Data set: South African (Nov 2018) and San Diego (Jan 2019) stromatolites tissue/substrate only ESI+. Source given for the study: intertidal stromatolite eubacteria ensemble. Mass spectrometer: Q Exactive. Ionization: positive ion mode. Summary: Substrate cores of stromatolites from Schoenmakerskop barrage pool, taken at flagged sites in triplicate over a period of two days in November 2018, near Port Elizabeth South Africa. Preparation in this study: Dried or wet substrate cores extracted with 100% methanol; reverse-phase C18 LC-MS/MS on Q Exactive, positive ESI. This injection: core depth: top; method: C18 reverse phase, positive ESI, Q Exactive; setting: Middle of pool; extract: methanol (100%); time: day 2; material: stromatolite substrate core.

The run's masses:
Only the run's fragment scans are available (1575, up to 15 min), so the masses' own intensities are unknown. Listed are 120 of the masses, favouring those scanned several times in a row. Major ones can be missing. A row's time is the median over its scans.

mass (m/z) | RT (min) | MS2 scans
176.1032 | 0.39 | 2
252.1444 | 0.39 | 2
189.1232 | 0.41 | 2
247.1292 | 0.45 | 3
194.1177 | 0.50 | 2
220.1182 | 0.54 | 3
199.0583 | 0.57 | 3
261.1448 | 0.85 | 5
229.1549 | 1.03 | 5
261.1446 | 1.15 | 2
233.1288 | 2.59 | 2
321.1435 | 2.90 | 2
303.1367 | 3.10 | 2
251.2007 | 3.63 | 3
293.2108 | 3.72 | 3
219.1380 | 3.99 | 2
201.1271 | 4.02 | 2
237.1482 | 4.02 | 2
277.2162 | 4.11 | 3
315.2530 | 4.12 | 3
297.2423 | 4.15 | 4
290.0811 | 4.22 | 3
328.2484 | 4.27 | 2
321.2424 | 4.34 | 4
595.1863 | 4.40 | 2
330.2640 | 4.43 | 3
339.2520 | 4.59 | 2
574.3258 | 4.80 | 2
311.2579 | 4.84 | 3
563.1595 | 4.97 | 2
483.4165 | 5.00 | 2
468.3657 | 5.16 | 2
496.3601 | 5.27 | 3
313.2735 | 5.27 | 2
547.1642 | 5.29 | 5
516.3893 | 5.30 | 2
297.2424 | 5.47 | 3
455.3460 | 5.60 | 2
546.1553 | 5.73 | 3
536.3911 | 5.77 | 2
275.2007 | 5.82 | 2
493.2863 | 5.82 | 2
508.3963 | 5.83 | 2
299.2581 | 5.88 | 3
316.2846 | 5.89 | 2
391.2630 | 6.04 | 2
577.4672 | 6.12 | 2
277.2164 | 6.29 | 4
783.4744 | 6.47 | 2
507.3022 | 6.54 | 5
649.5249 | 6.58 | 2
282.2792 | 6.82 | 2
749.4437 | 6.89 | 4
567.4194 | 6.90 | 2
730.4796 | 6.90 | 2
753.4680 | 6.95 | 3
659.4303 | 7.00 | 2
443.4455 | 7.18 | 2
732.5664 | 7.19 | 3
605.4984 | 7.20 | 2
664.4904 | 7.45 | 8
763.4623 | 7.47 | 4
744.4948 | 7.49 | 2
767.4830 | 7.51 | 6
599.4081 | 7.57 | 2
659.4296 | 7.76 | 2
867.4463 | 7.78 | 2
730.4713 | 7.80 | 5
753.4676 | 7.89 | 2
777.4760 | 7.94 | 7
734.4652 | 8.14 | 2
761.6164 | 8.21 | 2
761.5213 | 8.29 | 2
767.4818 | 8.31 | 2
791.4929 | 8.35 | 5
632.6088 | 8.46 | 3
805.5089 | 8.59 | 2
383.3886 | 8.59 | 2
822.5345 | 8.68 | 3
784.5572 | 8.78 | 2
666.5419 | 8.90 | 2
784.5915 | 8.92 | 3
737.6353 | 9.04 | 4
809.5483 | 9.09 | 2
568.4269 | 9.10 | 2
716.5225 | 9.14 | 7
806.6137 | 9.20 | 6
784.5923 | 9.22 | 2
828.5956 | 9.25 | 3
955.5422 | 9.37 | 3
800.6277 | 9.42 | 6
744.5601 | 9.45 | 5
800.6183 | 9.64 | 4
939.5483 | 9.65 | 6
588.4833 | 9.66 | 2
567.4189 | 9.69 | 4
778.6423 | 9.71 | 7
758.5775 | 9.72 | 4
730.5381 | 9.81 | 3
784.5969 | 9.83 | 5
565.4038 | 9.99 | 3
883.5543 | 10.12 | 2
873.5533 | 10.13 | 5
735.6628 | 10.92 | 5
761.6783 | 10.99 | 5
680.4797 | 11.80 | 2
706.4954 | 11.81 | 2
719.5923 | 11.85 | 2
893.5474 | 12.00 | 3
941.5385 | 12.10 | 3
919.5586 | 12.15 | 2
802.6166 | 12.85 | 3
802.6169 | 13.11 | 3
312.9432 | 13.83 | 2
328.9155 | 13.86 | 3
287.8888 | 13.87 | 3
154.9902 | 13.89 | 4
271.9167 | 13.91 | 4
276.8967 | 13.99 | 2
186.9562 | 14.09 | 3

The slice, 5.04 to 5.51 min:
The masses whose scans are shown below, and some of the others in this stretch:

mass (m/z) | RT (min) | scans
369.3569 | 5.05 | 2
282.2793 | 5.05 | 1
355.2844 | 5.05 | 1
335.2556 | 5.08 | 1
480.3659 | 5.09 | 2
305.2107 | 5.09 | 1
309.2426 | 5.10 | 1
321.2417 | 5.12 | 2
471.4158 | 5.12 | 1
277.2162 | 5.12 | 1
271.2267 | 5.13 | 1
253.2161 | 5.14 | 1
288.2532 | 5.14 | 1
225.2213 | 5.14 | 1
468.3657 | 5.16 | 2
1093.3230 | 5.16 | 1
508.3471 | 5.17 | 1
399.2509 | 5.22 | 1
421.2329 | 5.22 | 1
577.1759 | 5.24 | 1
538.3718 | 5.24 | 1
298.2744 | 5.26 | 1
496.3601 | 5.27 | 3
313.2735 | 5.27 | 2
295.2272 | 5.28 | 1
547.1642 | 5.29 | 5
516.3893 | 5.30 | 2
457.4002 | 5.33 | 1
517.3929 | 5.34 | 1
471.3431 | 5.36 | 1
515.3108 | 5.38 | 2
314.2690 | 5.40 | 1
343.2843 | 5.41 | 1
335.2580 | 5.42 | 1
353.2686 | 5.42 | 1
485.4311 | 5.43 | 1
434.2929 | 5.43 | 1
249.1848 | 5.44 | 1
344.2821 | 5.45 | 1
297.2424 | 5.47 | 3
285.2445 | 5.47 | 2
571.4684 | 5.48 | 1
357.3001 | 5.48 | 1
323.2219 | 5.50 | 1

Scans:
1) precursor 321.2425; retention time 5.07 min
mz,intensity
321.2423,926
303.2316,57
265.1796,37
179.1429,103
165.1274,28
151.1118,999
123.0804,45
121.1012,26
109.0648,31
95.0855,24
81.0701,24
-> The ion is C20H33O3+.
Peak formulas, by exact mass:
  123.0804 = C8H11O+ (C12H22O2 lost)
  151.1118 = C10H15O+ (C10H18O2 lost)
  179.1429 = C12H19O+ (C8H14O2 lost)
  303.2316 = C20H31O2+ (H2O lost)
  321.2423 = C20H33O3+ precursor

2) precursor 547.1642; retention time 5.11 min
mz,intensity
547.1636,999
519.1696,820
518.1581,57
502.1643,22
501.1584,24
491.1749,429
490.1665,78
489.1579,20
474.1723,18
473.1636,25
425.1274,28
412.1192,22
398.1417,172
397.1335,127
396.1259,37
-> Mass differences fit CO to 519.1696. Tentative formulas, best first: C28H27N4O6S+ 0.26.

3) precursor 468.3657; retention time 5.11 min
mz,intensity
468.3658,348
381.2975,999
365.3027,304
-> Ion formula probably C25H51NNaO5+. This scan alone may not settle the call.
Peak formulas, by exact mass:
  365.3027 = C21H42NaO3+ (C4H9NO2 lost)
  381.2975 = C21H42NaO4+ (C4H9NO lost)
  468.3658 = C25H51NNaO5+ precursor

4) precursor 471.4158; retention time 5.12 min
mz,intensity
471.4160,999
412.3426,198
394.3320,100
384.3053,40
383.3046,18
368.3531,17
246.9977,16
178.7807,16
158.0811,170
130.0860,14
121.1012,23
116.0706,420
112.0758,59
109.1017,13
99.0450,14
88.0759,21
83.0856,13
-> Mass differences fit C3H9N to 412.3426. Tentative formulas, best first: C27H55N2O4+ 0.77. Top candidate: [M+H]+ of C27H54N2O4. Assuming C27H55N2O4+: assigned product ions: 412.3426 C24H46NO4+, 394.3320 C24H44NO3+, 158.0811 C7H12NO3+, 121.1012 C9H13+, 116.0706 C5H10NO2+, 112.0758 C6H10NO+, 88.0759 C4H10NO+.

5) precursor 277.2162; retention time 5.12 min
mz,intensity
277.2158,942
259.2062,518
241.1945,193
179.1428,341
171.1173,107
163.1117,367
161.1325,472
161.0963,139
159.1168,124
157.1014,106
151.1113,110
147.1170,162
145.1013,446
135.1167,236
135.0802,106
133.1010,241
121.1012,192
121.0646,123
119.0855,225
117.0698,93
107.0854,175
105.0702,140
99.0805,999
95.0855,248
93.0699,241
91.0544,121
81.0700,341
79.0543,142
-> A weak lead: FA 18:3;O, C18H30O3, [M+H-H2O]+.
Peak formulas, by exact mass:
  79.0543 = C6H7+ (C12H22O2 lost)
  81.0700 = C6H9+ (C12H20O2 lost)
  91.0544 = C7H7+ (C11H22O2 lost)
  93.0699 = C7H9+ (C11H20O2 lost)
  95.0855 = C7H11+ (C11H18O2 lost)
  99.0805 = C6H11O+ (C12H18O lost)
  105.0702 = C8H9+ (C10H20O2 lost)
  107.0854 = C8H11+ (C10H18O2 lost)
  117.0698 = C9H9+ (C9H20O2 lost)
  119.0855 = C9H11+ (C9H18O2 lost)
  121.0646 = C8H9O+ (C10H20O lost)
  121.1012 = C9H13+ (C9H16O2 lost)
  133.1010 = C10H13+ (C8H16O2 lost)
  135.0802 = C9H11O+ (C9H18O lost)
  135.1167 = C10H15+ (C8H14O2 lost)
  145.1013 = C11H13+ (C7H16O2 lost)
  147.1170 = C11H15+ (C7H14O2 lost)
  151.1113 = C10H15O+ (C8H14O lost)
  159.1168 = C12H15+ (C6H14O2 lost)
  161.0963 = C11H13O+ (C7H16O lost)
  161.1325 = C12H17+ (C6H12O2 lost)
  163.1117 = C11H15O+ (C7H14O lost)
  179.1428 = C12H19O+ (C6H10O lost)
  241.1945 = C18H25+ (2 H2O lost)
  259.2062 = C18H27O+ (H2O lost)
  277.2158 = C18H29O2+ precursor

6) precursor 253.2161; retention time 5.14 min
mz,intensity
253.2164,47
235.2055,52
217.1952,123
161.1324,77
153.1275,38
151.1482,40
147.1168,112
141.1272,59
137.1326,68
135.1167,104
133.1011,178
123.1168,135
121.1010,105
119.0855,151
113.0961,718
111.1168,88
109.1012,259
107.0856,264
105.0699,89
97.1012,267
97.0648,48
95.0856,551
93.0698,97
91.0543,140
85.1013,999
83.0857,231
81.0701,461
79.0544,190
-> [M+H-H2O]+ of C16H30O3; best candidate, uncertain: 10-keto palmitic acid, CCCCCCC(=O)CCCCCCCCC(=O)O.
Peak formulas, by exact mass:
  79.0544 = C6H7+ (C10H22O2 lost)
  81.0701 = C6H9+ (C10H20O2 lost)
  83.0857 = C6H11+ (C10H18O2 lost)
  85.1013 = C6H13+ (C10H16O2 lost)
  91.0543 = C7H7+
  93.0698 = C7H9+ (C9H20O2 lost)
  95.0856 = C7H11+ (C9H18O2 lost)
  97.0648 = C6H9O+ (C10H20O lost)
  97.1012 = C7H13+ (C9H16O2 lost)
  105.0699 = C8H9+
  107.0856 = C8H11+ (C8H18O2 lost)
  109.1012 = C8H13+ (C8H16O2 lost)
  111.1168 = C8H15+ (C8H14O2 lost)
  113.0961 = C7H13O+ (C9H16O lost)
  119.0855 = C9H11+
  121.1010 = C9H13+ (C7H16O2 lost)
  123.1168 = C9H15+ (C7H14O2 lost)
  133.1011 = C10H13+
  135.1167 = C10H15+ (C6H14O2 lost)
  137.1326 = C10H17+ (C6H12O2 lost)
  141.1272 = C9H17O+ (C7H12O lost)
  151.1482 = C11H19+ (C5H10O2 lost)
  217.1952 = C16H25+ (2 H2O lost)
  235.2055 = C16H27O+ (H2O lost)
  253.2164 = C16H29O2+ precursor
Chance of each structure for C16H30O3 [M+H-H2O]+:
  10-keto palmitic acid, CCCCCCC(=O)CCCCCCCCC(=O)O: 0.56
  not listed: 0.44

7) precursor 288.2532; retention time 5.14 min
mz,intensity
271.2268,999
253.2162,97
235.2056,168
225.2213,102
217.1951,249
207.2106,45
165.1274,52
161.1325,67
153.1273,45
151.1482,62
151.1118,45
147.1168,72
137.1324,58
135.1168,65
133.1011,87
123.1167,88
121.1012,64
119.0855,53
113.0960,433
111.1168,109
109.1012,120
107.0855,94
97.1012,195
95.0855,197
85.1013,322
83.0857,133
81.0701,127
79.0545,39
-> Appears at about the same time as scan 6, and the two masses fit one molecule, C16H30O3, as [M+H-H2O]+ there and [M+NH4]+ here. So this ion is probably C16H34NO3+.
Peak formulas, by exact mass:
  81.0701 = C6H9+
  83.0857 = C6H11+
  85.1013 = C6H13+
  95.0855 = C7H11+
  97.1012 = C7H13+ (C9H21NO3 lost)
  107.0855 = C8H11+
  109.1012 = C8H13+
  111.1168 = C8H15+ (C8H19NO3 lost)
  113.0960 = C7H13O+ (C9H21NO2 lost)
  119.0855 = C9H11+
  121.1012 = C9H13+
  123.1167 = C9H15+
  133.1011 = C10H13+
  135.1168 = C10H15+
  137.1324 = C10H17+
  147.1168 = C11H15+
  151.1118 = C10H15O+
  151.1482 = C11H19+
  153.1273 = C10H17O+
  207.2106 = C15H27+
  217.1951 = C16H25+
  225.2213 = C15H29O+ (CH5NO2 lost)
  235.2056 = C16H27O+ (2 H2O + NH3 lost)
  253.2162 = C16H29O2+ (H2O + NH3 lost)
  271.2268 = C16H31O3+ (NH3 lost)

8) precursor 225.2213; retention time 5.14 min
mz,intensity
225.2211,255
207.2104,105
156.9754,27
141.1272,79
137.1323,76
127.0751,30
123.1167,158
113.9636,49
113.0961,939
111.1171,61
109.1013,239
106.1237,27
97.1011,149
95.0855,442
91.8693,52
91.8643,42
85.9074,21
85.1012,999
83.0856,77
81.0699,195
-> The ion is C15H29O+.
Peak formulas, by exact mass:
  81.0699 = C6H9+ (C9H20O lost)
  83.0856 = C6H11+ (C9H18O lost)
  85.1012 = C6H13+ (C9H16O lost)
  95.0855 = C7H11+ (C8H18O lost)
  97.1011 = C7H13+ (C8H16O lost)
  109.1013 = C8H13+ (C7H16O lost)
  111.1171 = C8H15+ (C7H14O lost)
  113.0961 = C7H13O+ (C8H16 lost)
  123.1167 = C9H15+ (C6H14O lost)
  137.1323 = C10H17+ (C5H12O lost)
  141.1272 = C9H17O+ (C6H12 lost)
  207.2104 = C15H27+ (H2O lost)
  225.2211 = C15H29O+ precursor

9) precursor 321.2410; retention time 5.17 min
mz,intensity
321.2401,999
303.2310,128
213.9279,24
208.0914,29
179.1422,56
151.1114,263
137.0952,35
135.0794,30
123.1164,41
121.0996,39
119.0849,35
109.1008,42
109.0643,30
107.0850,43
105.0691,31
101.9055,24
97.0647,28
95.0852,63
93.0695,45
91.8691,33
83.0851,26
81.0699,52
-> Mass differences fit H2O to 303.2310. By mass alone: 151.1114 C10H15O+, 123.1164 C9H15+, 119.0849 C9H11+, 109.1008 C8H13+, 107.0850 C8H11+, 97.0647 C6H9O+, 95.0852 C7H11+, 93.0695 C7H9+, 83.0851 C6H11+, 81.0699 C6H9+. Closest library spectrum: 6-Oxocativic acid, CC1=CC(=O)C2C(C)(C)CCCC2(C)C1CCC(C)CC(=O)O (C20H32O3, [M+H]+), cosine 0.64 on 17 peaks; too weak to name it. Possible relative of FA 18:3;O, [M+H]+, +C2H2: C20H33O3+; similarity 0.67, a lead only.

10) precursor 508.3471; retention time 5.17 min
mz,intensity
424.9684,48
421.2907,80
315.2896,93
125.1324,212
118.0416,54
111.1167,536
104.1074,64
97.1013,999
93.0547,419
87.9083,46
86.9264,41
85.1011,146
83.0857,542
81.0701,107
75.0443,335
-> Tentative formulas, best first: C25H50NO9+ 0.51; C29H50NO4S+ 0.11. Assuming C25H50NO9+: assigned ions: 315.2896 C19H39O3+, 125.1324 C9H17+, 111.1167 C8H15+, 97.1013 C7H13+, 93.0547 C3H9O3+, 85.1011 C6H13+, 83.0857 C6H11+, 81.0701 C6H9+, 75.0443 C3H7O2+.

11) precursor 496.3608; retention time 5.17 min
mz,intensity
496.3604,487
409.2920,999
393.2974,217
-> Ion formula probably C26H51NNaO6+. This scan alone may not settle the call.
Peak formulas, by exact mass:
  393.2974 = C22H42NaO4+ (C4H9NO2 lost)
  409.2920 = C22H42NaO5+ (C4H9NO lost)
  496.3604 = C26H51NNaO6+ precursor

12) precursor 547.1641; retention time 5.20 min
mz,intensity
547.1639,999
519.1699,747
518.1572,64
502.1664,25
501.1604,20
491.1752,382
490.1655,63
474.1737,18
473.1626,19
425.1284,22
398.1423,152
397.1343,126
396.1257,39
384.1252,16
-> Mass differences fit CO to 519.1699. Tentative formulas, best first: C27H33O8P2+ 0.09.

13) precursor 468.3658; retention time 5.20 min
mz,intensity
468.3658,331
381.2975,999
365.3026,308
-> Ion formula probably C25H51NNaO5+. This scan alone may not settle the call.
Peak formulas, by exact mass:
  365.3026 = C21H42NaO3+ (C4H9NO2 lost)
  381.2975 = C21H42NaO4+ (C4H9NO lost)
  468.3658 = C25H51NNaO5+ precursor

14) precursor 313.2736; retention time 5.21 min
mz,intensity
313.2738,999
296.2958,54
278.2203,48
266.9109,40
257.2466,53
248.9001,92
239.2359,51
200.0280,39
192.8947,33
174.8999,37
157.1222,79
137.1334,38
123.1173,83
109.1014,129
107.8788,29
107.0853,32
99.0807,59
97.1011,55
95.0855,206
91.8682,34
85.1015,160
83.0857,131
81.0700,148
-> A weak lead: MG 16:0, C19H38O4, [M+H-H2O]+.
Peak formulas, by exact mass:
  81.0700 = C6H9+
  83.0857 = C6H11+
  85.1015 = C6H13+
  95.0855 = C7H11+
  97.1011 = C7H13+
  99.0807 = C6H11O+
  107.0853 = C8H11+
  109.1014 = C8H13+
  123.1173 = C9H15+ (C10H22O3 lost)
  137.1334 = C10H17+ (C9H20O3 lost)
  157.1222 = C9H17O2+ (C10H20O lost)
  239.2359 = C16H31O+ (C3H6O2 lost)
  257.2466 = C16H33O2+ (C3H4O lost)
  313.2738 = C19H37O3+ precursor

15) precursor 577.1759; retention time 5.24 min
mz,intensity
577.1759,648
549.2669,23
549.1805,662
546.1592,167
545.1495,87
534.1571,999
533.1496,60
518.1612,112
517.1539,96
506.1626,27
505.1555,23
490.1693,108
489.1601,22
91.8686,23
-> C24H33O16+ fits the precursor's mass; [M+H]+ of C24H32O16. Structure not assigned.
Peak formulas, by exact mass:
  490.1693 = C21H30O13+•
  517.1539 = C22H29O14+ (C2H4O2 lost)
  518.1612 = C22H30O14+•
  533.1496 = C22H29O15+ (C2H4O lost)
  534.1571 = C22H30O15+•
  545.1495 = C23H29O15+ (CH4O lost)
  546.1592 = C23H30O15+•
  549.1805 = C23H33O15+ (CO lost)
  577.1759 = C24H33O16+ precursor

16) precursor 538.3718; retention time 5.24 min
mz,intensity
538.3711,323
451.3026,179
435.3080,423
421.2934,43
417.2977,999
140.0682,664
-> Ion formula probably C28H53NNaO7+. This scan alone may not settle the call.
Peak formulas, by exact mass:
  140.0682 = C5H11NNaO2+
  417.2977 = C24H42NaO4+ (C4H11NO3 lost)
  435.3080 = C24H44NaO5+ (C4H9NO2 lost)
  451.3026 = C24H44NaO6+ (C4H9NO lost)
  538.3711 = C28H53NNaO7+ precursor

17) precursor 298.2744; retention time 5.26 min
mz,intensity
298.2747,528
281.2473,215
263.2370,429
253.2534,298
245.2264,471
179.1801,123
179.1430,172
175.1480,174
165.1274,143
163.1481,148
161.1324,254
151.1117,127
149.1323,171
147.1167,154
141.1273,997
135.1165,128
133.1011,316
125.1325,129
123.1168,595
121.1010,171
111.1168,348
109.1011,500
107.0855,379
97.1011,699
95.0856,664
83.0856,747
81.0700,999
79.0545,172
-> The ion is C18H36NO2+.
Peak formulas, by exact mass:
  79.0545 = C6H7+
  81.0700 = C6H9+
  83.0856 = C6H11+
  95.0856 = C7H11+
  97.1011 = C7H13+
  107.0855 = C8H11+
  109.1011 = C8H13+ (C10H23NO2 lost)
  111.1168 = C8H15+ (C10H21NO2 lost)
  121.1010 = C9H13+
  123.1168 = C9H15+ (C9H21NO2 lost)
  125.1325 = C9H17+ (C9H19NO2 lost)
  133.1011 = C10H13+
  135.1165 = C10H15+
  141.1273 = C9H17O+ (C9H19NO lost)
  147.1167 = C11H15+
  149.1323 = C11H17+
  151.1117 = C10H15O+
  161.1324 = C12H17+
  163.1481 = C12H19+
  179.1801 = C13H23+ (C5H13NO2 lost)
  245.2264 = C18H29+ (2 H2O + NH3 lost)
  253.2534 = C17H33O+ (CH3NO lost)
  263.2370 = C18H31O+ (H2O + NH3 lost)
  281.2473 = C18H33O2+ (NH3 lost)
  298.2747 = C18H36NO2+ precursor

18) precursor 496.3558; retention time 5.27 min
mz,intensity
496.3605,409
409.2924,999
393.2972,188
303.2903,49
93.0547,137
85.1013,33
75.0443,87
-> By mass alone: 93.0547 C3H9O3+, 75.0443 C3H7O2+.

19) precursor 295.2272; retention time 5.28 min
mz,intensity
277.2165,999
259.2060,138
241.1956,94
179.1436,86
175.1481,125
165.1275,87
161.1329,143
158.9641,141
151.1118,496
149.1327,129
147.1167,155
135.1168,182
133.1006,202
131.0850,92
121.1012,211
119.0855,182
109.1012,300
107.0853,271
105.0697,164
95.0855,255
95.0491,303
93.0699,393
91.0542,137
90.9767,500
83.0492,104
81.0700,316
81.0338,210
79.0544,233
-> Likely the lipid FA 18:3;O (C18H30O3, [M+H]+).
Peak formulas, by exact mass:
  79.0544 = C6H7+
  81.0338 = C5H5O+
  81.0700 = C6H9+
  83.0492 = C5H7O+
  91.0542 = C7H7+
  93.0699 = C7H9+
  95.0491 = C6H7O+
  95.0855 = C7H11+
  105.0697 = C8H9+ (C10H22O3 lost)
  107.0853 = C8H11+ (C10H20O3 lost)
  109.1012 = C8H13+ (C10H18O3 lost)
  119.0855 = C9H11+ (C9H20O3 lost)
  121.1012 = C9H13+ (C9H18O3 lost)
  131.0850 = C10H11+
  133.1006 = C10H13+ (C8H18O3 lost)
  135.1168 = C10H15+ (C8H16O3 lost)
  147.1167 = C11H15+ (C7H16O3 lost)
  149.1327 = C11H17+ (C7H14O3 lost)
  151.1118 = C10H15O+ (C8H16O2 lost)
  161.1329 = C12H17+ (C6H14O3 lost)
  165.1275 = C11H17O+ (C7H14O2 lost)
  175.1481 = C13H19+ (C5H12O3 lost)
  179.1436 = C12H19O+ (C6H12O2 lost)
  241.1956 = C18H25+ (3 H2O lost)
  259.2060 = C18H27O+ (2 H2O lost)
  277.2165 = C18H29O2+ (H2O lost)

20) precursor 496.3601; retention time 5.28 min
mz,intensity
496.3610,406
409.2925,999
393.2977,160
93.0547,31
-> Ion formula probably C26H51NNaO6+. This scan alone may not settle the call.
Peak formulas, by exact mass:
  393.2977 = C22H42NaO4+ (C4H9NO2 lost)
  409.2925 = C22H42NaO5+ (C4H9NO lost)
  496.3610 = C26H51NNaO6+ precursor

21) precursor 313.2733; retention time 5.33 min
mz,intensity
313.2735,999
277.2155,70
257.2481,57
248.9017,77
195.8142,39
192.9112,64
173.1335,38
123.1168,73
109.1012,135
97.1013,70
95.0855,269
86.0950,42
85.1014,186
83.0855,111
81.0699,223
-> By mass alone: 123.1168 C9H15+, 109.1012 C8H13+, 97.1013 C7H13+, 95.0855 C7H11+, 85.1014 C6H13+, 83.0855 C6H11+, 81.0699 C6H9+.

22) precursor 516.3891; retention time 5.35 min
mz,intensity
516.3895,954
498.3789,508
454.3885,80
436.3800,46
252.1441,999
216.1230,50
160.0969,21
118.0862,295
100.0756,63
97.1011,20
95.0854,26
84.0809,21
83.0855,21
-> [M+H]+ of C28H53NO7; a weak lead is LDGCC 18:1, CCCCCCCCC=CCCCCCCCC(=O)OCC(O)COC(OCC[N+](C)(C)C)C(=O)[O-] or something close to it.
Peak formulas, by exact mass:
  100.0756 = C5H10NO+
  118.0862 = C5H12NO2+
  216.1230 = C10H18NO4+
  252.1441 = C10H22NO6+
  436.3800 = C27H50NO3+ (CH4O4 lost)
  454.3885 = C27H52NO4+ (CH2O3 lost)
  498.3789 = C28H52NO6+ (H2O lost)
  516.3895 = C28H54NO7+ precursor
Chance of each structure for C28H53NO7 [M+H]+:
  LDGCC 18:1, CCCCCCCCC=CCCCCCCCC(=O)OCC(O)COC(OCC[N+](C)(C)C)C(=O)[O-]: 0.28
  not listed: 0.72

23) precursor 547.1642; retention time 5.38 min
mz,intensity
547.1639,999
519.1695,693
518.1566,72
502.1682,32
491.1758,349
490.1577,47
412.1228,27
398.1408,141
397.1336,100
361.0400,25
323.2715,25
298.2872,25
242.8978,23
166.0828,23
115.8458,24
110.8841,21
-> Mass differences fit CO to 519.1695. Tentative formulas, best first: C23H31O15+ 0.32.

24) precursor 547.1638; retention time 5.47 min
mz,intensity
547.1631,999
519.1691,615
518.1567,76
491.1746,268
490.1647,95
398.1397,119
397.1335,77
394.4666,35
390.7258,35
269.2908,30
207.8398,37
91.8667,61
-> Mass differences fit CO to 519.1691. Tentative formulas, best first: C21H32NaO15+ 0.64. Top candidate: [M+Na]+ of C21H32O15. Assuming C21H32NaO15+: fragments: 519.1691 C20H32NaO14+, 397.1335 C15H25O12+.

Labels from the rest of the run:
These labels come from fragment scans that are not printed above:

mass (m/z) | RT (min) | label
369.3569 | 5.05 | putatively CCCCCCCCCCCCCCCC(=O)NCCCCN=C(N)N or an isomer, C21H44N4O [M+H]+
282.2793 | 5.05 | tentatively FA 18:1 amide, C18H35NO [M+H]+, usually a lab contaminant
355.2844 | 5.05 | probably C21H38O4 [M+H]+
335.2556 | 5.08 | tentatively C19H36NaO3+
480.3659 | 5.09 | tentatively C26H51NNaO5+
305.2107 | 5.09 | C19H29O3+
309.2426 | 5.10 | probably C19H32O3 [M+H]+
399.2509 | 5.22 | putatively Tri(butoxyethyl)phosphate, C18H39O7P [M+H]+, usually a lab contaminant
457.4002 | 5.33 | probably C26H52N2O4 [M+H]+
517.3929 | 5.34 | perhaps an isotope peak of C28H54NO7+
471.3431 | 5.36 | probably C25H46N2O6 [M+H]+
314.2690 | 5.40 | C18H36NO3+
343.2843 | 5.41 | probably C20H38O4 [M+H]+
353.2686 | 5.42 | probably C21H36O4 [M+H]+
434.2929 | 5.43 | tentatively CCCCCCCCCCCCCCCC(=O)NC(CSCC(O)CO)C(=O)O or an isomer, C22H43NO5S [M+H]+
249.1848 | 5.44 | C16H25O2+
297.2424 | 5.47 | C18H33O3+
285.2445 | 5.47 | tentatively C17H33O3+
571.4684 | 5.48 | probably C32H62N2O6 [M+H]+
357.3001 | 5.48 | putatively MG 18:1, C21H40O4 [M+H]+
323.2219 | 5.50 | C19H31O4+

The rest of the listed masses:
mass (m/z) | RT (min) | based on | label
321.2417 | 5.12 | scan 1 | C20H33O3+
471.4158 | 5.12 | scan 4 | unknown
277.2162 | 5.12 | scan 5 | tentatively FA 18:3;O, C18H30O3 [M+H-H2O]+
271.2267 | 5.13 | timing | probably [M+H]+ of the molecule that gives 253.2161 (tentatively 10-keto palmitic acid)
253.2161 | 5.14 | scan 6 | tentatively 10-keto palmitic acid, C16H30O3 [M+H-H2O]+
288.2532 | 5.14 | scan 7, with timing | probably [M+NH4]+ of the molecule that gives 253.2161 (tentatively 10-keto palmitic acid)
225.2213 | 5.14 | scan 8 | C15H29O+
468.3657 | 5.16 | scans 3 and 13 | tentatively C25H51NNaO5+
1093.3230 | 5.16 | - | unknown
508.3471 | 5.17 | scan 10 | unknown
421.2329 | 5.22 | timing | probably [M+Na]+ of the molecule that gives 399.2509 (putatively Tri(butoxyethyl)phosphate), usually a lab contaminant
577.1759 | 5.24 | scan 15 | probably C24H32O16 [M+H]+
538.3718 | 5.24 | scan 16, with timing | probably [M+Na]+ of the molecule that gives 516.3893 (tentatively LDGCC 18:1 or an isomer)
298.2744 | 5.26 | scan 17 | C18H36NO2+
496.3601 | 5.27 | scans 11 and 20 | tentatively C26H51NNaO6+
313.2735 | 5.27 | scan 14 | tentatively MG 16:0, C19H38O4 [M+H-H2O]+
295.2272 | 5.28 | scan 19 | likely FA 18:3;O, C18H30O3 [M+H]+
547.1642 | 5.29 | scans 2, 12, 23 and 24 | unknown
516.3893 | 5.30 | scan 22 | tentatively LDGCC 18:1 or an isomer, C28H53NO7 [M+H]+
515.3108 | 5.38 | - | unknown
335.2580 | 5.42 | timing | probably [M+H-H2O]+ of the molecule that gives 353.2686 (C21H36O4)
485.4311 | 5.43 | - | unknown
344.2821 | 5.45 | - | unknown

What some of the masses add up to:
- At 5.14 min, 3 masses probably come from one molecule, tentatively 10-keto palmitic acid (C16H30O3): 253.2161 [M+H-H2O]+, 271.2267 [M+H]+ and 288.2532 [M+NH4]+.
- At 5.22 min, 2 masses probably come from one molecule, putatively Tri(butoxyethyl)phosphate (C18H39O7P), usually a lab contaminant: 399.2509 [M+H]+ and 421.2329 [M+Na]+.
- At 5.30 min, 2 masses probably come from one molecule, tentatively LDGCC 18:1 or an isomer (C28H53NO7): 516.3893 [M+H]+ and 538.3718 [M+Na]+.
- At 5.42 min, 2 masses probably come from one molecule, C21H36O4: 353.2686 [M+H]+ and 335.2580 [M+H-H2O]+.